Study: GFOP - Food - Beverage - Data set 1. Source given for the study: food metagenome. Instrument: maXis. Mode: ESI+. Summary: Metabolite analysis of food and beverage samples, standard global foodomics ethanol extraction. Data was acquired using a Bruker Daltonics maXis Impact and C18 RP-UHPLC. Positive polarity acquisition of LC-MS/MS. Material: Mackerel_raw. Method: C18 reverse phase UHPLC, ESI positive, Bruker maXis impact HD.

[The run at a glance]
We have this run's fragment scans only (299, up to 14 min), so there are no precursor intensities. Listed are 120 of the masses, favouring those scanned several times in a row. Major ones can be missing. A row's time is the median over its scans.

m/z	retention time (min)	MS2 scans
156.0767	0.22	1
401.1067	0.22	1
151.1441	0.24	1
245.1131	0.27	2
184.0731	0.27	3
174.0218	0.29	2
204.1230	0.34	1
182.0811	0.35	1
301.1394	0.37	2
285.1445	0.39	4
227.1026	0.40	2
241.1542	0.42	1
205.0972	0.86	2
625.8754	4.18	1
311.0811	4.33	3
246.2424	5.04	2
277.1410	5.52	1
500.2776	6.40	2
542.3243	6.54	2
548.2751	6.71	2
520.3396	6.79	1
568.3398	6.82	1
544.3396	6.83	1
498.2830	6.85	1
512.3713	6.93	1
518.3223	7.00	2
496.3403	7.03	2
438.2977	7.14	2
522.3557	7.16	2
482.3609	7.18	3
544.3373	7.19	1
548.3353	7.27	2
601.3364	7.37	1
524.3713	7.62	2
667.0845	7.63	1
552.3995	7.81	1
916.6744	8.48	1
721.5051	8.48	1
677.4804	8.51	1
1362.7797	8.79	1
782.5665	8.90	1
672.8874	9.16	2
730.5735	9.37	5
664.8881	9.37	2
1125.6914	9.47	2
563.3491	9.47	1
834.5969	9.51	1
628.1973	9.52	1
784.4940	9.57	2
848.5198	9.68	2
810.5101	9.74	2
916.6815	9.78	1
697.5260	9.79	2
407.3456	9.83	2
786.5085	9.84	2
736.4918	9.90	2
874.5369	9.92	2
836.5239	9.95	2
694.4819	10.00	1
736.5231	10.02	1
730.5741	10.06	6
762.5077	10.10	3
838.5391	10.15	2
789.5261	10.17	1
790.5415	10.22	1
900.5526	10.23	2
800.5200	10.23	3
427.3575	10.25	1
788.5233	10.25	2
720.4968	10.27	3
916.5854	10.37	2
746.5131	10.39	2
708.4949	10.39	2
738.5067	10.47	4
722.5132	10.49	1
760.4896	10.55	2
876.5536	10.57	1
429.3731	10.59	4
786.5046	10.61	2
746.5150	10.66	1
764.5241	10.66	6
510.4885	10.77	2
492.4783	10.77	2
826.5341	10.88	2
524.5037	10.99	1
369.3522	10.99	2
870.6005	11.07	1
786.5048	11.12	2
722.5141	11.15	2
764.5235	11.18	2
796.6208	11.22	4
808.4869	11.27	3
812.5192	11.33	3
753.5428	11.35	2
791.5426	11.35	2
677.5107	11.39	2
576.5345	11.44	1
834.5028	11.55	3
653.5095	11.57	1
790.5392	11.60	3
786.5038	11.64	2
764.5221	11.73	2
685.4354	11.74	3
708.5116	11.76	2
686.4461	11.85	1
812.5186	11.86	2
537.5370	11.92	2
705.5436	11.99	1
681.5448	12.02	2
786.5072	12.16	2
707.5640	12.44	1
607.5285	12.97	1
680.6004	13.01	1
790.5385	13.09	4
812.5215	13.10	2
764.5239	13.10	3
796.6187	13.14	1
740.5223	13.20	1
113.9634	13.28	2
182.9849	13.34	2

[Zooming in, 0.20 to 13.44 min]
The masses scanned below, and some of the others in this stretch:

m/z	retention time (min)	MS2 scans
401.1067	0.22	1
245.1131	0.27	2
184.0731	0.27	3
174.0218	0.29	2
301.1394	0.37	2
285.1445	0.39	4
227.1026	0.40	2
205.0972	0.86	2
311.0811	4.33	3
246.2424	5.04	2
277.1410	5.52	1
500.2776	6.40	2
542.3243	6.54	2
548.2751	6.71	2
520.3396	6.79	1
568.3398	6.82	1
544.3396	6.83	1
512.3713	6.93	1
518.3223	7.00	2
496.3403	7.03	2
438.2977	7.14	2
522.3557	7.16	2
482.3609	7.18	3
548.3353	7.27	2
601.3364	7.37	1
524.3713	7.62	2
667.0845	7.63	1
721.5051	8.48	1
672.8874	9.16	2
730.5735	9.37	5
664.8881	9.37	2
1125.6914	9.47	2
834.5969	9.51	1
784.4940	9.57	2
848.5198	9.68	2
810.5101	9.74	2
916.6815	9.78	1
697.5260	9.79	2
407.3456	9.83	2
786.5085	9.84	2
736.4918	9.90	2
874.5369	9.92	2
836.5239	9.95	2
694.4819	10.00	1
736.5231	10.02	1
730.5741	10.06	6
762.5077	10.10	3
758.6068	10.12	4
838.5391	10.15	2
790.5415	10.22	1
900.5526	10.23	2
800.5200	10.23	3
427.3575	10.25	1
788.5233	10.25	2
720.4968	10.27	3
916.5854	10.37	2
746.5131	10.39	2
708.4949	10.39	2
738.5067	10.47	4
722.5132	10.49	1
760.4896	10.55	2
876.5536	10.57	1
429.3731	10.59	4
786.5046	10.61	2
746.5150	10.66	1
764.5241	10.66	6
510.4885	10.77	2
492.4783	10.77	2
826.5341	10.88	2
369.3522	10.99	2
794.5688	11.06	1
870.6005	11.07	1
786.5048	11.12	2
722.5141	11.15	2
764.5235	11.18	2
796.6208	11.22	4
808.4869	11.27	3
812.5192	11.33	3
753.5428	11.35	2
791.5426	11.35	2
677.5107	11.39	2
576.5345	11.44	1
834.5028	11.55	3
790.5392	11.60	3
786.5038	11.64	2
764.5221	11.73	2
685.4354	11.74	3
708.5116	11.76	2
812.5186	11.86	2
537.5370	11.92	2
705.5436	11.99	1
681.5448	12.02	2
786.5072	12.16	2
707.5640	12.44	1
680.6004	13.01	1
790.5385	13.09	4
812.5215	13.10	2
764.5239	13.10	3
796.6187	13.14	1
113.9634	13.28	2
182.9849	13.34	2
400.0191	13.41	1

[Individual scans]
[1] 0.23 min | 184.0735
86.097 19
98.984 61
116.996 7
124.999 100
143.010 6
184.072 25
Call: Neutral formula C5H14NO4P ([M+H]+); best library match Phosphocholine, SMILES C[N+](C)(C)CCOP(=O)([O-])O. Compound class: Organonitrogen compounds.
Assigned peaks: m/z 86.097 C5H12N+ (H3PO4 lost); m/z 98.984 H4O4P+ (C5H11N lost); m/z 124.999 C2H6O4P+ (C3H9N lost)

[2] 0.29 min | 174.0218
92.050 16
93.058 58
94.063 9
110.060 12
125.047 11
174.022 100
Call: The ion is C6H8NO3S+. Confidence 0.99.
Assigned peaks: m/z 92.050 C6H6N+ (H2O3S lost); m/z 93.058 C6H7N+•; m/z 110.060 C6H8NO+ (O2S lost); m/z 125.047 C6H7NO2+•; m/z 174.022 C6H8NO3S+ (precursor)

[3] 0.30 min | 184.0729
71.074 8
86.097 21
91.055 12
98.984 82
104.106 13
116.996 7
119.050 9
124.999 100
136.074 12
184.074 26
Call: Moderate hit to Phosphocholine, C[N+](C)(C)CCOP(=O)(O)O; C5H15NO4P as [M]+. The formula is firmer than the structure. (Organic nitrogen compounds > Organonitrogen compounds).
Assigned peaks: m/z 86.097 C5H12N+ (H3PO4 lost); m/z 98.984 H4O4P+ (C5H11N lost); m/z 104.106 C5H14NO+ (HPO3 lost); m/z 124.999 C2H6O4P+ (C3H9N lost)

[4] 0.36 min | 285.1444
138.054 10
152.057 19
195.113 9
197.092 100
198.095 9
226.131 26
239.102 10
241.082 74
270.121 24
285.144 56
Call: Tentative: Palythene (C13H20N2O5, [M+H]+), CC=CNC1=C(OC)C(=NCC(=O)O)CC(O)(CO)C1, or a close isomer. Ambiguous: CCC=NC1=C(OC)C(=NCC(=O)O)CC(O)(CO)C1 fits too.
Assigned peaks: m/z 138.054 C7H8NO2+; m/z 195.113 C10H15N2O2+ (C3H6O3 lost); m/z 197.092 C9H13N2O3+ (C4H8O2 lost); m/z 226.131 C11H18N2O3+•; m/z 239.102 C11H15N2O4+ (C2H6O lost); m/z 241.082 C10H13N2O5+ (C3H8 lost); m/z 270.121 C12H18N2O5+•; m/z 285.144 C13H21N2O5+ (precursor)

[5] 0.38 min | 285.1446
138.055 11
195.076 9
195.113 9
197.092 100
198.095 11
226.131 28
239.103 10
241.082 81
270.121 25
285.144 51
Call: Formula C13H20N2O5, ion [M+H]+. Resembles Palythene (CC=CNC1=C(OC)C(=NCC(=O)O)CC(O)(CO)C1) but not peak for peak; possibly an isomer. The spectrum does not separate it from CCC=NC1=C(OC)C(=NCC(=O)O)CC(O)(CO)C1.
Assigned peaks: m/z 138.055 C7H8NO2+; m/z 195.113 C10H15N2O2+ (C3H6O3 lost); m/z 197.092 C9H13N2O3+ (C4H8O2 lost); m/z 226.131 C11H18N2O3+•; m/z 239.103 C11H15N2O4+ (C2H6O lost); m/z 241.082 C10H13N2O5+ (C3H8 lost); m/z 270.121 C12H18N2O5+•; m/z 285.144 C13H21N2O5+ (precursor)

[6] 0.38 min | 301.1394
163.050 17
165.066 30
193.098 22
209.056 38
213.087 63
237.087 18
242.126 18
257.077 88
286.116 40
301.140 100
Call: Likely formula C13H20N2O6 ([M+H]+, ion C13H21N2O6+). Confidence 0.94. Likely class: Carboxylic acids and derivatives.
Assigned peaks: m/z 163.050 C8H7N2O2+; m/z 165.066 C8H9N2O2+; m/z 193.098 C10H13N2O2+; m/z 213.087 C9H13N2O4+ (C4H8O2 lost); m/z 237.087 C11H13N2O4+; m/z 242.126 C11H18N2O4+•; m/z 257.077 C10H13N2O6+ (C3H8 lost); m/z 286.116 C12H18N2O6+•; m/z 301.140 C13H21N2O6+ (precursor)

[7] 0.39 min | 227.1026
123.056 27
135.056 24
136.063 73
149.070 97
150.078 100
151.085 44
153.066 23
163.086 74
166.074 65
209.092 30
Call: Likely formula C10H14N2O4 ([M+H]+, ion C10H15N2O4+). Confidence 1.00.
Assigned peaks: m/z 135.056 C7H7N2O+ (C3H8O3 lost); m/z 136.063 C7H8N2O+•; m/z 149.070 C8H9N2O+ (C2H6O3 lost); m/z 150.078 C8H10N2O+•; m/z 153.066 C7H9N2O2+ (C3H6O2 lost); m/z 163.086 C9H11N2O+ (CH2O2 + H2O lost); m/z 166.074 C8H10N2O2+•; m/z 209.092 C10H13N2O3+ (H2O lost)

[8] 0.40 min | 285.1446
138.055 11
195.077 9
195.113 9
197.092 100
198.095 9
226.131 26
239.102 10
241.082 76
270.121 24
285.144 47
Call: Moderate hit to Palythene, C(O)C1(O)CC(=NCC(=O)O)C(OC)=C(NC=CC)C1; C13H20N2O5 as [M+H]+. The formula is firmer than the structure. The isomer CCC=NC1=C(OC)C(=NCC(=O)O)CC(O)(CO)C1 fits about as well.
Assigned peaks: m/z 138.055 C7H8NO2+; m/z 195.113 C10H15N2O2+ (C3H6O3 lost); m/z 197.092 C9H13N2O3+ (C4H8O2 lost); m/z 226.131 C11H18N2O3+•; m/z 239.102 C11H15N2O4+ (C2H6O lost); m/z 241.082 C10H13N2O5+ (C3H8 lost); m/z 270.121 C12H18N2O5+•; m/z 285.144 C13H21N2O5+ (precursor)

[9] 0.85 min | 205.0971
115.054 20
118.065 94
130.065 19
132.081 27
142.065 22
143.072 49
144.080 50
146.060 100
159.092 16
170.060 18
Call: Level 2: Tryptophan | C11H12N2O2 | [M+H]+ | NC(Cc1c[nH]c2ccccc12)C(=O)O. Belongs to Organoheterocyclic compounds / Indoles and derivatives.
Assigned peaks: m/z 115.054 C9H7+ (C2H6N2O2 lost); m/z 118.065 C8H8N+ (C3H5NO2 lost); m/z 130.065 C9H8N+ indolylmethyl (quinolinium); m/z 132.081 C9H10N+ (C2H3NO2 lost); m/z 142.065 C10H8N+ (CH5NO2 lost); m/z 143.072 C10H9N+•; m/z 144.080 C10H10N+ (CH3NO2 lost); m/z 146.060 C9H8NO+ (C2H5NO lost); m/z 159.092 C10H11N2+ tryptophan immonium; m/z 170.060 C11H8NO+ (H2O + NH3 lost)

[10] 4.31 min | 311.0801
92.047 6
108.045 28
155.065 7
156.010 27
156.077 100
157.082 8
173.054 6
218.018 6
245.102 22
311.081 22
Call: Neutral formula C12H14N4O4S ([M+H]+); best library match Sulfadimethoxine, SMILES COc1cc(NS(=O)(=O)c2ccc(N)cc2)nc(OC)n1.
Assigned peaks: m/z 108.045 C6H6NO+; m/z 156.010 C4H4N4OS+•; m/z 156.077 C6H10N3O2+; m/z 245.102 C12H13N4O2+ (H2O2S lost); m/z 311.081 C12H15N4O4S+ (precursor)

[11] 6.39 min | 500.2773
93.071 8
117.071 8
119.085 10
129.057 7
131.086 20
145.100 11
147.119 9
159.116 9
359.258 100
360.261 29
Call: Lipid: LPE 20:5 (C25H42NO7P, [M+H]+).
Assigned peaks: m/z 119.085 C9H11+; m/z 131.086 C10H11+; m/z 145.100 C11H13+; m/z 159.116 C12H15+; m/z 359.258 C23H35O3+

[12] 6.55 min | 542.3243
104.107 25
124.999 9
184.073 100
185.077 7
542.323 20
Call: Lipid: LPC 20:5 (C28H48NO7P, [M+H]+).
Assigned peaks: m/z 104.107 C5H14NO+; m/z 124.999 C2H6O4P+; m/z 542.323 C28H49NO7P+ (precursor)

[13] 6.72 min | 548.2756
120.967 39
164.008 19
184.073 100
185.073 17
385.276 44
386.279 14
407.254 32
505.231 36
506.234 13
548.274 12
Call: The ion is C27H44NNaO7P+. Confidence 0.97. Likely class: Glycerophospholipids.
Assigned peaks: m/z 164.008 C2H8NNaO4P+; m/z 505.231 C25H39NaO7P+ (C2H5N lost); m/z 548.274 C27H44NNaO7P+ (precursor)

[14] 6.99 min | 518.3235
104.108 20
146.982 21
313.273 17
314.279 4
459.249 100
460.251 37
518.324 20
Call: Lipid LPC 16:0 (C24H50NO7P, [M+Na]+); chains and positions are not fixed. Confidence 0.96.
Assigned peaks: m/z 146.982 C2H5NaO4P+; m/z 313.273 C19H37O3+; m/z 459.249 C21H41NaO7P+ (C3H9N lost); m/z 518.324 C24H50NNaO7P+ (precursor)

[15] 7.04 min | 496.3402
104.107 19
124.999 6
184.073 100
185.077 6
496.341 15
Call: Appears at about the same time as scan 14, and together they fit one molecule, C24H50NO7P, as [M+Na]+ there and [M+H]+ here. LPC 16:0, C24H50NO7P, [M+H]+; lysophosphatidylcholine by its class-specific fragments.
Assigned peaks: m/z 104.107 C5H14NO+; m/z 124.999 C2H6O4P+; m/z 496.341 C24H51NO7P+ (precursor)

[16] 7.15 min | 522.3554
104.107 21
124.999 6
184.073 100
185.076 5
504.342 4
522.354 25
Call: lysophosphatidylcholine; LPC 18:1; C26H52NO7P; [M+H]+.
Assigned peaks: m/z 104.107 C5H14NO+; m/z 124.999 C2H6O4P+; m/z 504.342 C26H51NO6P+ (H2O lost); m/z 522.354 C26H53NO7P+ (precursor)

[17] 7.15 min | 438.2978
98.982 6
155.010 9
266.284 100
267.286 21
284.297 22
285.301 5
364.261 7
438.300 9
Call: Likely formula C21H44NO6P ([M+H]+, ion C21H45NO6P+). Confidence 0.98. Likely class: Glycerophospholipids.
Assigned peaks: m/z 155.010 C3H8O5P+; m/z 266.284 C18H36N+; m/z 364.261 C18H39NO4P+ (C3H6O2 lost); m/z 438.300 C21H45NO6P+ (precursor)

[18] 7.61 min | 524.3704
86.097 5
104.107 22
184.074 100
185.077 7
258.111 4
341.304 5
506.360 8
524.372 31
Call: [M+H]+ of LPC 18:0, C26H54NO7P (rule-based lipid annotation).
Assigned peaks: m/z 86.097 C5H12N+; m/z 104.107 C5H14NO+; m/z 258.111 C8H21NO6P+; m/z 341.304 C21H41O3+; m/z 506.360 C26H53NO6P+ (H2O lost); m/z 524.372 C26H55NO7P+ (precursor)

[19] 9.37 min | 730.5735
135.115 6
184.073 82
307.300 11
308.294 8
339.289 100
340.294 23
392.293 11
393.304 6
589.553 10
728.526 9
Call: The ion is C41H81NO7P+. Confidence 0.99. Likely class: Glycerophospholipids.
Assigned peaks: m/z 307.300 C21H39O+; m/z 308.294 C20H38NO+; m/z 339.289 C21H39O3+; m/z 589.553 C39H73O3+

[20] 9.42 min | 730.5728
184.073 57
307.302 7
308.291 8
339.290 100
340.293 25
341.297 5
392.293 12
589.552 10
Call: The ion is C41H81NO7P+. Confidence 0.99. Likely class: Glycerophospholipids.
Assigned peaks: m/z 339.290 C21H39O3+; m/z 589.552 C39H73O3+

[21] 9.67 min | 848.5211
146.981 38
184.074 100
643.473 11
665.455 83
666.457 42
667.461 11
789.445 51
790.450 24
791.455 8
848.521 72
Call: The ion is C48H76NNaO8P+. Confidence 0.97. Likely class: Glycerophospholipids.
Assigned peaks: m/z 146.981 C2H5NaO4P+; m/z 643.473 C43H63O4+; m/z 789.445 C45H67NaO8P+ (C3H9N lost); m/z 848.521 C48H76NNaO8P+ (precursor)

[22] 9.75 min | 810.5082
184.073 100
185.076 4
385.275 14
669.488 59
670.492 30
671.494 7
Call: Best ion formula, uncertain: C47H73NO8P+. Confidence 0.79. Likely class: Glycerophospholipids.
Assigned peaks: m/z 385.275 C25H37O3+; m/z 669.488 C45H65O4+

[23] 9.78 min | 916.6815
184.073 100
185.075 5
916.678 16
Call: Lipid PC 46:7 (C54H94NO8P, [M+H]+); chains and positions are not fixed. Confidence 1.00.

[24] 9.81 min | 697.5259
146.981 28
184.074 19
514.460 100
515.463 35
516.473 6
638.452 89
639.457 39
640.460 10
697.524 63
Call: Lipid SM 32:1;O2 (C37H75N2O6P, [M+Na]+); chains and positions are not fixed. Confidence 0.95.
Assigned peaks: m/z 516.473 C32H63NNaO2+; m/z 638.452 C34H66NNaO6P+ (C3H9N lost); m/z 697.524 C37H75N2NaO6P+ (precursor)

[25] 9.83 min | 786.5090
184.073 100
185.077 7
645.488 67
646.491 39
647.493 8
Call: The ion is C45H73NO8P+. Confidence 0.97.
Assigned peaks: m/z 645.488 C43H65O4+

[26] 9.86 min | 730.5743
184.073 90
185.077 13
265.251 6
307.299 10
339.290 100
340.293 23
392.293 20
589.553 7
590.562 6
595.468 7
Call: The ion is C41H81NO7P+. Confidence 0.99. Likely class: Glycerophospholipids.
Assigned peaks: m/z 265.251 C18H33O+; m/z 307.299 C21H39O+; m/z 339.290 C21H39O3+; m/z 589.553 C39H73O3+; m/z 590.562 C35H77NO3P+; m/z 595.468 C32H68O7P+

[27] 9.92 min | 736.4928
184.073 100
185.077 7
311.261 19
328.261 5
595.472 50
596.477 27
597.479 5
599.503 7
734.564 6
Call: The ion is C41H71NO8P+. Confidence 1.00. Likely class: Glycerophospholipids.
Assigned peaks: m/z 311.261 C22H33N+•; m/z 595.472 C39H63O4+; m/z 599.503 C39H67O4+

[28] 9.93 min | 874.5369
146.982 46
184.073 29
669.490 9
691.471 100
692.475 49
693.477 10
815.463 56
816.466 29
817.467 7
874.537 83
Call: Lipid PC 42:11 (C50H78NO8P, [M+Na]+); chains and positions are not fixed. Confidence 0.97.
Assigned peaks: m/z 146.982 C2H5NaO4P+; m/z 815.463 C47H69NaO8P+ (C3H9N lost); m/z 816.466 C47H70NaO8P+•; m/z 874.537 C50H78NNaO8P+ (precursor)

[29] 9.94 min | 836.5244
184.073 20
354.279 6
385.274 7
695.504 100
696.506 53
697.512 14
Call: The ion is C49H75NO8P+. Confidence 0.97. Likely class: Glycerophospholipids.
Assigned peaks: m/z 354.279 C24H36NO+; m/z 385.274 C25H37O3+; m/z 695.504 C47H67O4+

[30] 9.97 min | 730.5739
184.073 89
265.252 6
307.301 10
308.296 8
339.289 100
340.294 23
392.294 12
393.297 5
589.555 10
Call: The ion is C41H81NO7P+. Confidence 0.99. Likely class: Glycerophospholipids.
Assigned peaks: m/z 265.252 C18H33O+; m/z 307.301 C21H39O+; m/z 339.289 C21H39O3+; m/z 589.555 C39H73O3+

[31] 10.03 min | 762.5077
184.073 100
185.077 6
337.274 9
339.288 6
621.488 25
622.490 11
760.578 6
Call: The ion is C43H73NO8P+. Confidence 0.98.
Assigned peaks: m/z 337.274 C21H37O3+; m/z 339.288 C21H39O3+; m/z 621.488 C41H65O4+

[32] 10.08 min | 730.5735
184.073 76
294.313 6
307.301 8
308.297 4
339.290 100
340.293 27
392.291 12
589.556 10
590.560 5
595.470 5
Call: The ion is C41H81NO7P+. Confidence 0.99. Likely class: Glycerophospholipids.
Assigned peaks: m/z 307.301 C21H39O+; m/z 339.290 C21H39O3+; m/z 392.291 C20H43NO4P+; m/z 589.556 C39H73O3+; m/z 595.470 C32H68O7P+

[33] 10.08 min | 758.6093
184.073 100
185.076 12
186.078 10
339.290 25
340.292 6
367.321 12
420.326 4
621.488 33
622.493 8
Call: The ion is C43H85NO7P+. Confidence 0.91. Likely class: Glycerophospholipids.
Assigned peaks: m/z 339.290 C21H39O3+; m/z 367.321 C23H43O3+; m/z 621.488 C34H70O7P+

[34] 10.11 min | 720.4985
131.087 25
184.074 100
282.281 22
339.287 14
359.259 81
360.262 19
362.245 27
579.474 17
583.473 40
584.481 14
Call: The ion is C41H71NO7P+. Confidence 0.98. Likely class: Glycerophospholipids.
Assigned peaks: m/z 359.259 C23H35O3+; m/z 362.245 C18H37NO4P+; m/z 583.473 C38H63O4+; m/z 584.481 C34H67NO4P+

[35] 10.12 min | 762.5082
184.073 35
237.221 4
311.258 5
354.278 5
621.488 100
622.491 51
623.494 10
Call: The ion is C43H73NO8P+. Confidence 0.99. Likely class: Glycerophospholipids.
Assigned peaks: m/z 237.221 C16H29O+; m/z 311.258 C19H35O3+; m/z 621.488 C41H65O4+

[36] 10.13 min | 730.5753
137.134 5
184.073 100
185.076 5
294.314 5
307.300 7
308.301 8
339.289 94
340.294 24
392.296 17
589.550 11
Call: The ion is C41H81NO7P+. Confidence 0.99. Likely class: Glycerophospholipids.
Assigned peaks: m/z 307.300 C21H39O+; m/z 339.289 C21H39O3+; m/z 392.296 C27H38NO+

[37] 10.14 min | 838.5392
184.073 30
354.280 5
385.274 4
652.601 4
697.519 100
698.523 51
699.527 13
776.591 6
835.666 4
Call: The ion is C49H77NO8P+. Confidence 0.98.
Assigned peaks: m/z 354.280 C24H36NO+; m/z 385.274 C25H37O3+; m/z 697.519 C47H69O4+

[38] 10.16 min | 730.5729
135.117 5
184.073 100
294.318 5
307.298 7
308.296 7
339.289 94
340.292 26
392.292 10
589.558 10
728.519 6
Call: The ion is C41H81NO7P+. Confidence 0.99. Likely class: Glycerophospholipids.
Assigned peaks: m/z 135.117 C10H15+; m/z 307.298 C21H39O+; m/z 339.289 C21H39O3+; m/z 392.292 C20H43NO4P+; m/z 589.558 C39H73O3+

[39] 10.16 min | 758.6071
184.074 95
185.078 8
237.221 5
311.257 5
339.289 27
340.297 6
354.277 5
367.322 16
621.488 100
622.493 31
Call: The ion is C43H85NO7P+. Confidence 0.91. Likely class: Glycerophospholipids.
Assigned peaks: m/z 237.221 C16H29O+; m/z 311.257 C19H35O3+; m/z 339.289 C21H39O3+; m/z 367.322 C23H43O3+; m/z 621.488 C34H70O7P+

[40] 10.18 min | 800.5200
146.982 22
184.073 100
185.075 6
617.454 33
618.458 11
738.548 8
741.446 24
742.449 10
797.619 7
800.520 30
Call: The ion is C44H76NNaO8P+. Confidence 0.98. Likely class: Glycerophospholipids.
Assigned peaks: m/z 146.982 C2H5NaO4P+; m/z 741.446 C41H67NaO8P+ (C3H9N lost); m/z 800.520 C44H76NNaO8P+ (precursor)

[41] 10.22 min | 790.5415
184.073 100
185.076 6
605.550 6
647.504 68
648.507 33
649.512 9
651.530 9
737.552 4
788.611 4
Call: Likely formula C45H76NO8P ([M+H]+, ion C45H77NO8P+). Confidence 0.72.
Assigned peaks: m/z 605.550 C39H73O4+; m/z 647.504 C43H67O4+

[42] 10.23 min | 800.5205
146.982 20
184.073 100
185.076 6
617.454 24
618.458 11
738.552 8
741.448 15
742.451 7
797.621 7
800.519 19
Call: The ion is C44H76NNaO8P+. Confidence 0.98. Likely class: Glycerophospholipids.
Assigned peaks: m/z 146.982 C2H5NaO4P+; m/z 741.448 C41H67NaO8P+ (C3H9N lost); m/z 800.519 C44H76NNaO8P+ (precursor)

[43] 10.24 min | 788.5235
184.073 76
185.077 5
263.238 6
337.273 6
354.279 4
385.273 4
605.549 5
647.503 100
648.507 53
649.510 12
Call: The ion is C45H75NO8P+. Confidence 1.00.
Assigned peaks: m/z 263.238 C18H31O+; m/z 337.273 C21H37O3+; m/z 354.279 C24H36NO+; m/z 385.273 C25H37O3+; m/z 647.503 C43H67O4+

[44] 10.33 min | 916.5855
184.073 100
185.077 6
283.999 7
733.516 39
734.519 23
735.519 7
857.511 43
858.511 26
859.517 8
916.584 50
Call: Best ion formula, uncertain: C53H84NNaO8P+. Confidence 0.88.
Assigned peaks: m/z 857.511 C50H75NaO8P+ (C3H9N lost); m/z 916.584 C53H84NNaO8P+ (precursor)

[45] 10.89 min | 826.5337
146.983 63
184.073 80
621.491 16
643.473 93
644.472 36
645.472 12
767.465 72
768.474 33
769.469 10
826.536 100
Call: Likely formula C46H78NO8P ([M+Na]+, ion C46H78NNaO8P+). This scan alone may not settle the call. Confidence 0.77.
Assigned peaks: m/z 146.983 C4H4O4P+; m/z 643.473 C43H63O4+; m/z 767.465 C43H69NaO8P+ (C3H9N lost); m/z 768.474 C43H70NaO8P+•; m/z 826.536 C46H78NNaO8P+ (precursor)

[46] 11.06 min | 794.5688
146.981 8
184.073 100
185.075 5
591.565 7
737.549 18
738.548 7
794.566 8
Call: Best ion formula, uncertain: C45H81NO8P+.
Assigned peaks: m/z 737.549 C43H78O7P+ (C2H3NO lost); m/z 794.566 C45H81NO8P+ (precursor)

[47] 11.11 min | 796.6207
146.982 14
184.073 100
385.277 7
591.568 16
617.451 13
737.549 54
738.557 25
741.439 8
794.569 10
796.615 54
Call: Best ion formula, uncertain: C44H88NNaO7P+. Confidence 0.80. Likely class: Glycerophospholipids.
Assigned peaks: m/z 146.982 C2H5NaO4P+; m/z 737.549 C41H79NaO7P+ (C3H9N lost); m/z 796.615 C44H88NNaO7P+ (precursor)

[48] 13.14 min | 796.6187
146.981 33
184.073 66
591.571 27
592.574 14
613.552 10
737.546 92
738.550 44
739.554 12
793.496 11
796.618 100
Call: Best ion formula, uncertain: C44H88NNaO7P+. Confidence 0.80. Likely class: Glycerophospholipids.
Assigned peaks: m/z 146.981 C2H5NaO4P+; m/z 737.546 C41H79NaO7P+ (C3H9N lost); m/z 796.618 C44H88NNaO7P+ (precursor)

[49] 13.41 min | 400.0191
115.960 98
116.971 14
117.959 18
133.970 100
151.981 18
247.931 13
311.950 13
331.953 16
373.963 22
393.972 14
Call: Likely inorganic or metal-containing ion. Confidence 0.80.

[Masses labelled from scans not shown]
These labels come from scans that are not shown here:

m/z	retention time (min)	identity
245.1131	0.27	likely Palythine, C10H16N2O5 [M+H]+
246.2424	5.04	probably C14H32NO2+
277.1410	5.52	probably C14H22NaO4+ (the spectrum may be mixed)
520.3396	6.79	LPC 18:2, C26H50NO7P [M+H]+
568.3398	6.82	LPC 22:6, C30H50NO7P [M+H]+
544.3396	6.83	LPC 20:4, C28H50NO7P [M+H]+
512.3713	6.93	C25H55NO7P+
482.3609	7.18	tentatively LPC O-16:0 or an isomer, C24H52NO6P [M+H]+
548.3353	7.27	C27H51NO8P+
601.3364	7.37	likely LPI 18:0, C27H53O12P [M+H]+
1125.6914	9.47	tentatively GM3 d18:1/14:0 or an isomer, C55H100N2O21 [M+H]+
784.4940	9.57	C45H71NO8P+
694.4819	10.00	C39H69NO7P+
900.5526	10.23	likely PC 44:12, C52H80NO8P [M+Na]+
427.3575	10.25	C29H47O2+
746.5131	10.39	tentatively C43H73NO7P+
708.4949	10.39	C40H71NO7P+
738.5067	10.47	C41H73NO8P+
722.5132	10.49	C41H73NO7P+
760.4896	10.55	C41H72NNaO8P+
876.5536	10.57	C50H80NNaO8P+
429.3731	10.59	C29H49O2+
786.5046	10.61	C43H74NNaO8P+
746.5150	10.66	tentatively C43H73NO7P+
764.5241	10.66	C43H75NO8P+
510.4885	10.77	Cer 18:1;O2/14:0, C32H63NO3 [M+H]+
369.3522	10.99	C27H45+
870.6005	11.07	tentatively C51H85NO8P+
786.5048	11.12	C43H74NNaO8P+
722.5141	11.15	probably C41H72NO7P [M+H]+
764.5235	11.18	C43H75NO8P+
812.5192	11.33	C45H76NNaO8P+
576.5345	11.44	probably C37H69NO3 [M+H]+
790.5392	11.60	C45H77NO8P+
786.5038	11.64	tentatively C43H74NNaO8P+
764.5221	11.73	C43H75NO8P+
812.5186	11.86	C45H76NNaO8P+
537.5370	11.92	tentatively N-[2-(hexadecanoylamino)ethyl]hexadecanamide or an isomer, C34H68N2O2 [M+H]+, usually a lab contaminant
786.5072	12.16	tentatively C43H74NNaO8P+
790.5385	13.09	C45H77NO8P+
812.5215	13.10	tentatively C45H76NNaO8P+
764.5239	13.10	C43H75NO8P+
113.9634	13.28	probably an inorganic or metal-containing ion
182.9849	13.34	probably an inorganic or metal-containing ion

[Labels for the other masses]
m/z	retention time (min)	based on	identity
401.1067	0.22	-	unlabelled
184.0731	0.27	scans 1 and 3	putatively Phosphocholine, C5H14NO4P [M+H]+
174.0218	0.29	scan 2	C6H8NO3S+
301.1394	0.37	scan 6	probably C13H20N2O6 [M+H]+
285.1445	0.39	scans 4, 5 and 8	tentatively Palythene or an isomer, C13H20N2O5 [M+H]+
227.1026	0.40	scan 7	probably C10H14N2O4 [M+H]+
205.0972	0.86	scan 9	putatively Tryptophan, C11H12N2O2 [M+H]+
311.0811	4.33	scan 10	putatively Sulfadimethoxine, C12H14N4O4S [M+H]+, often an added standard
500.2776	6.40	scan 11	LPE 20:5, C25H42NO7P [M+H]+
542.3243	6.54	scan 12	LPC 20:5, C28H48NO7P [M+H]+
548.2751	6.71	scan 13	C27H44NNaO7P+
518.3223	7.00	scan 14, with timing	probably [M+Na]+ of the molecule that gives 496.3403 (LPC 16:0)
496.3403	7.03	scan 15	LPC 16:0, C24H50NO7P [M+H]+
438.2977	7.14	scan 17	probably C21H44NO6P [M+H]+
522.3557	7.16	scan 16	LPC 18:1, C26H52NO7P [M+H]+
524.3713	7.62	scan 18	LPC 18:0, C26H54NO7P [M+H]+
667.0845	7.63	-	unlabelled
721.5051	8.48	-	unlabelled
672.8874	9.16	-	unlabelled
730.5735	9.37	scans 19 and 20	C41H81NO7P+
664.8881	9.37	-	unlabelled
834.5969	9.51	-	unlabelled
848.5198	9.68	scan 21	C48H76NNaO8P+
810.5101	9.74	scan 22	tentatively C47H73NO8P+
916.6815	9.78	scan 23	PC 46:7, C54H94NO8P [M+H]+
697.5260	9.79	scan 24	SM 32:1;O2, C37H75N2O6P [M+Na]+
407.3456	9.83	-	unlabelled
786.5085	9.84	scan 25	C45H73NO8P+
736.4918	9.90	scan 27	C41H71NO8P+
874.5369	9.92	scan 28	PC 42:11, C50H78NO8P [M+Na]+
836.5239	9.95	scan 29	C49H75NO8P+
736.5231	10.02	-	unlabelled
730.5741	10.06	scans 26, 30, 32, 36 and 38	C41H81NO7P+
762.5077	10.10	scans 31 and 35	C43H73NO8P+
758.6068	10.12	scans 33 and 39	C43H85NO7P+
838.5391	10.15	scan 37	C49H77NO8P+
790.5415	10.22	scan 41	probably C45H76NO8P [M+H]+
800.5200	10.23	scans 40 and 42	C44H76NNaO8P+
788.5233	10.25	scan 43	C45H75NO8P+
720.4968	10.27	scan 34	C41H71NO7P+
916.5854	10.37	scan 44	tentatively C53H84NNaO8P+
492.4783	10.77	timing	probably [M+H-H2O]+ of the molecule that gives 510.4885 (Cer 18:1;O2/14:0)
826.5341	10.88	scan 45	probably C46H78NO8P [M+Na]+
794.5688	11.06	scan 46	tentatively C45H81NO8P+
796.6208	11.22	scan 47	tentatively C44H88NNaO7P+
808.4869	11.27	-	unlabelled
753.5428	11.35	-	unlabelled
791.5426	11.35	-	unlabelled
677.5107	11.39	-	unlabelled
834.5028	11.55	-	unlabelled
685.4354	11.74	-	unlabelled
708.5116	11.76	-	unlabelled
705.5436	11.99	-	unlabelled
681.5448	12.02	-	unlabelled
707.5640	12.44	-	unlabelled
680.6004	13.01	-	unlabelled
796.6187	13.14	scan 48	tentatively C44H88NNaO7P+
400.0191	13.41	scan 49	probably an inorganic or metal-containing ion

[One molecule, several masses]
- At 7.03 min, 2 masses probably come from one molecule, LPC 16:0 (C24H50NO7P): 496.3403 [M+H]+ and 518.3223 [M+Na]+.
- At 10.77 min, 2 masses probably come from one molecule, Cer 18:1;O2/14:0 (C32H63NO3): 510.4885 [M+H]+ and 492.4783 [M+H-H2O]+.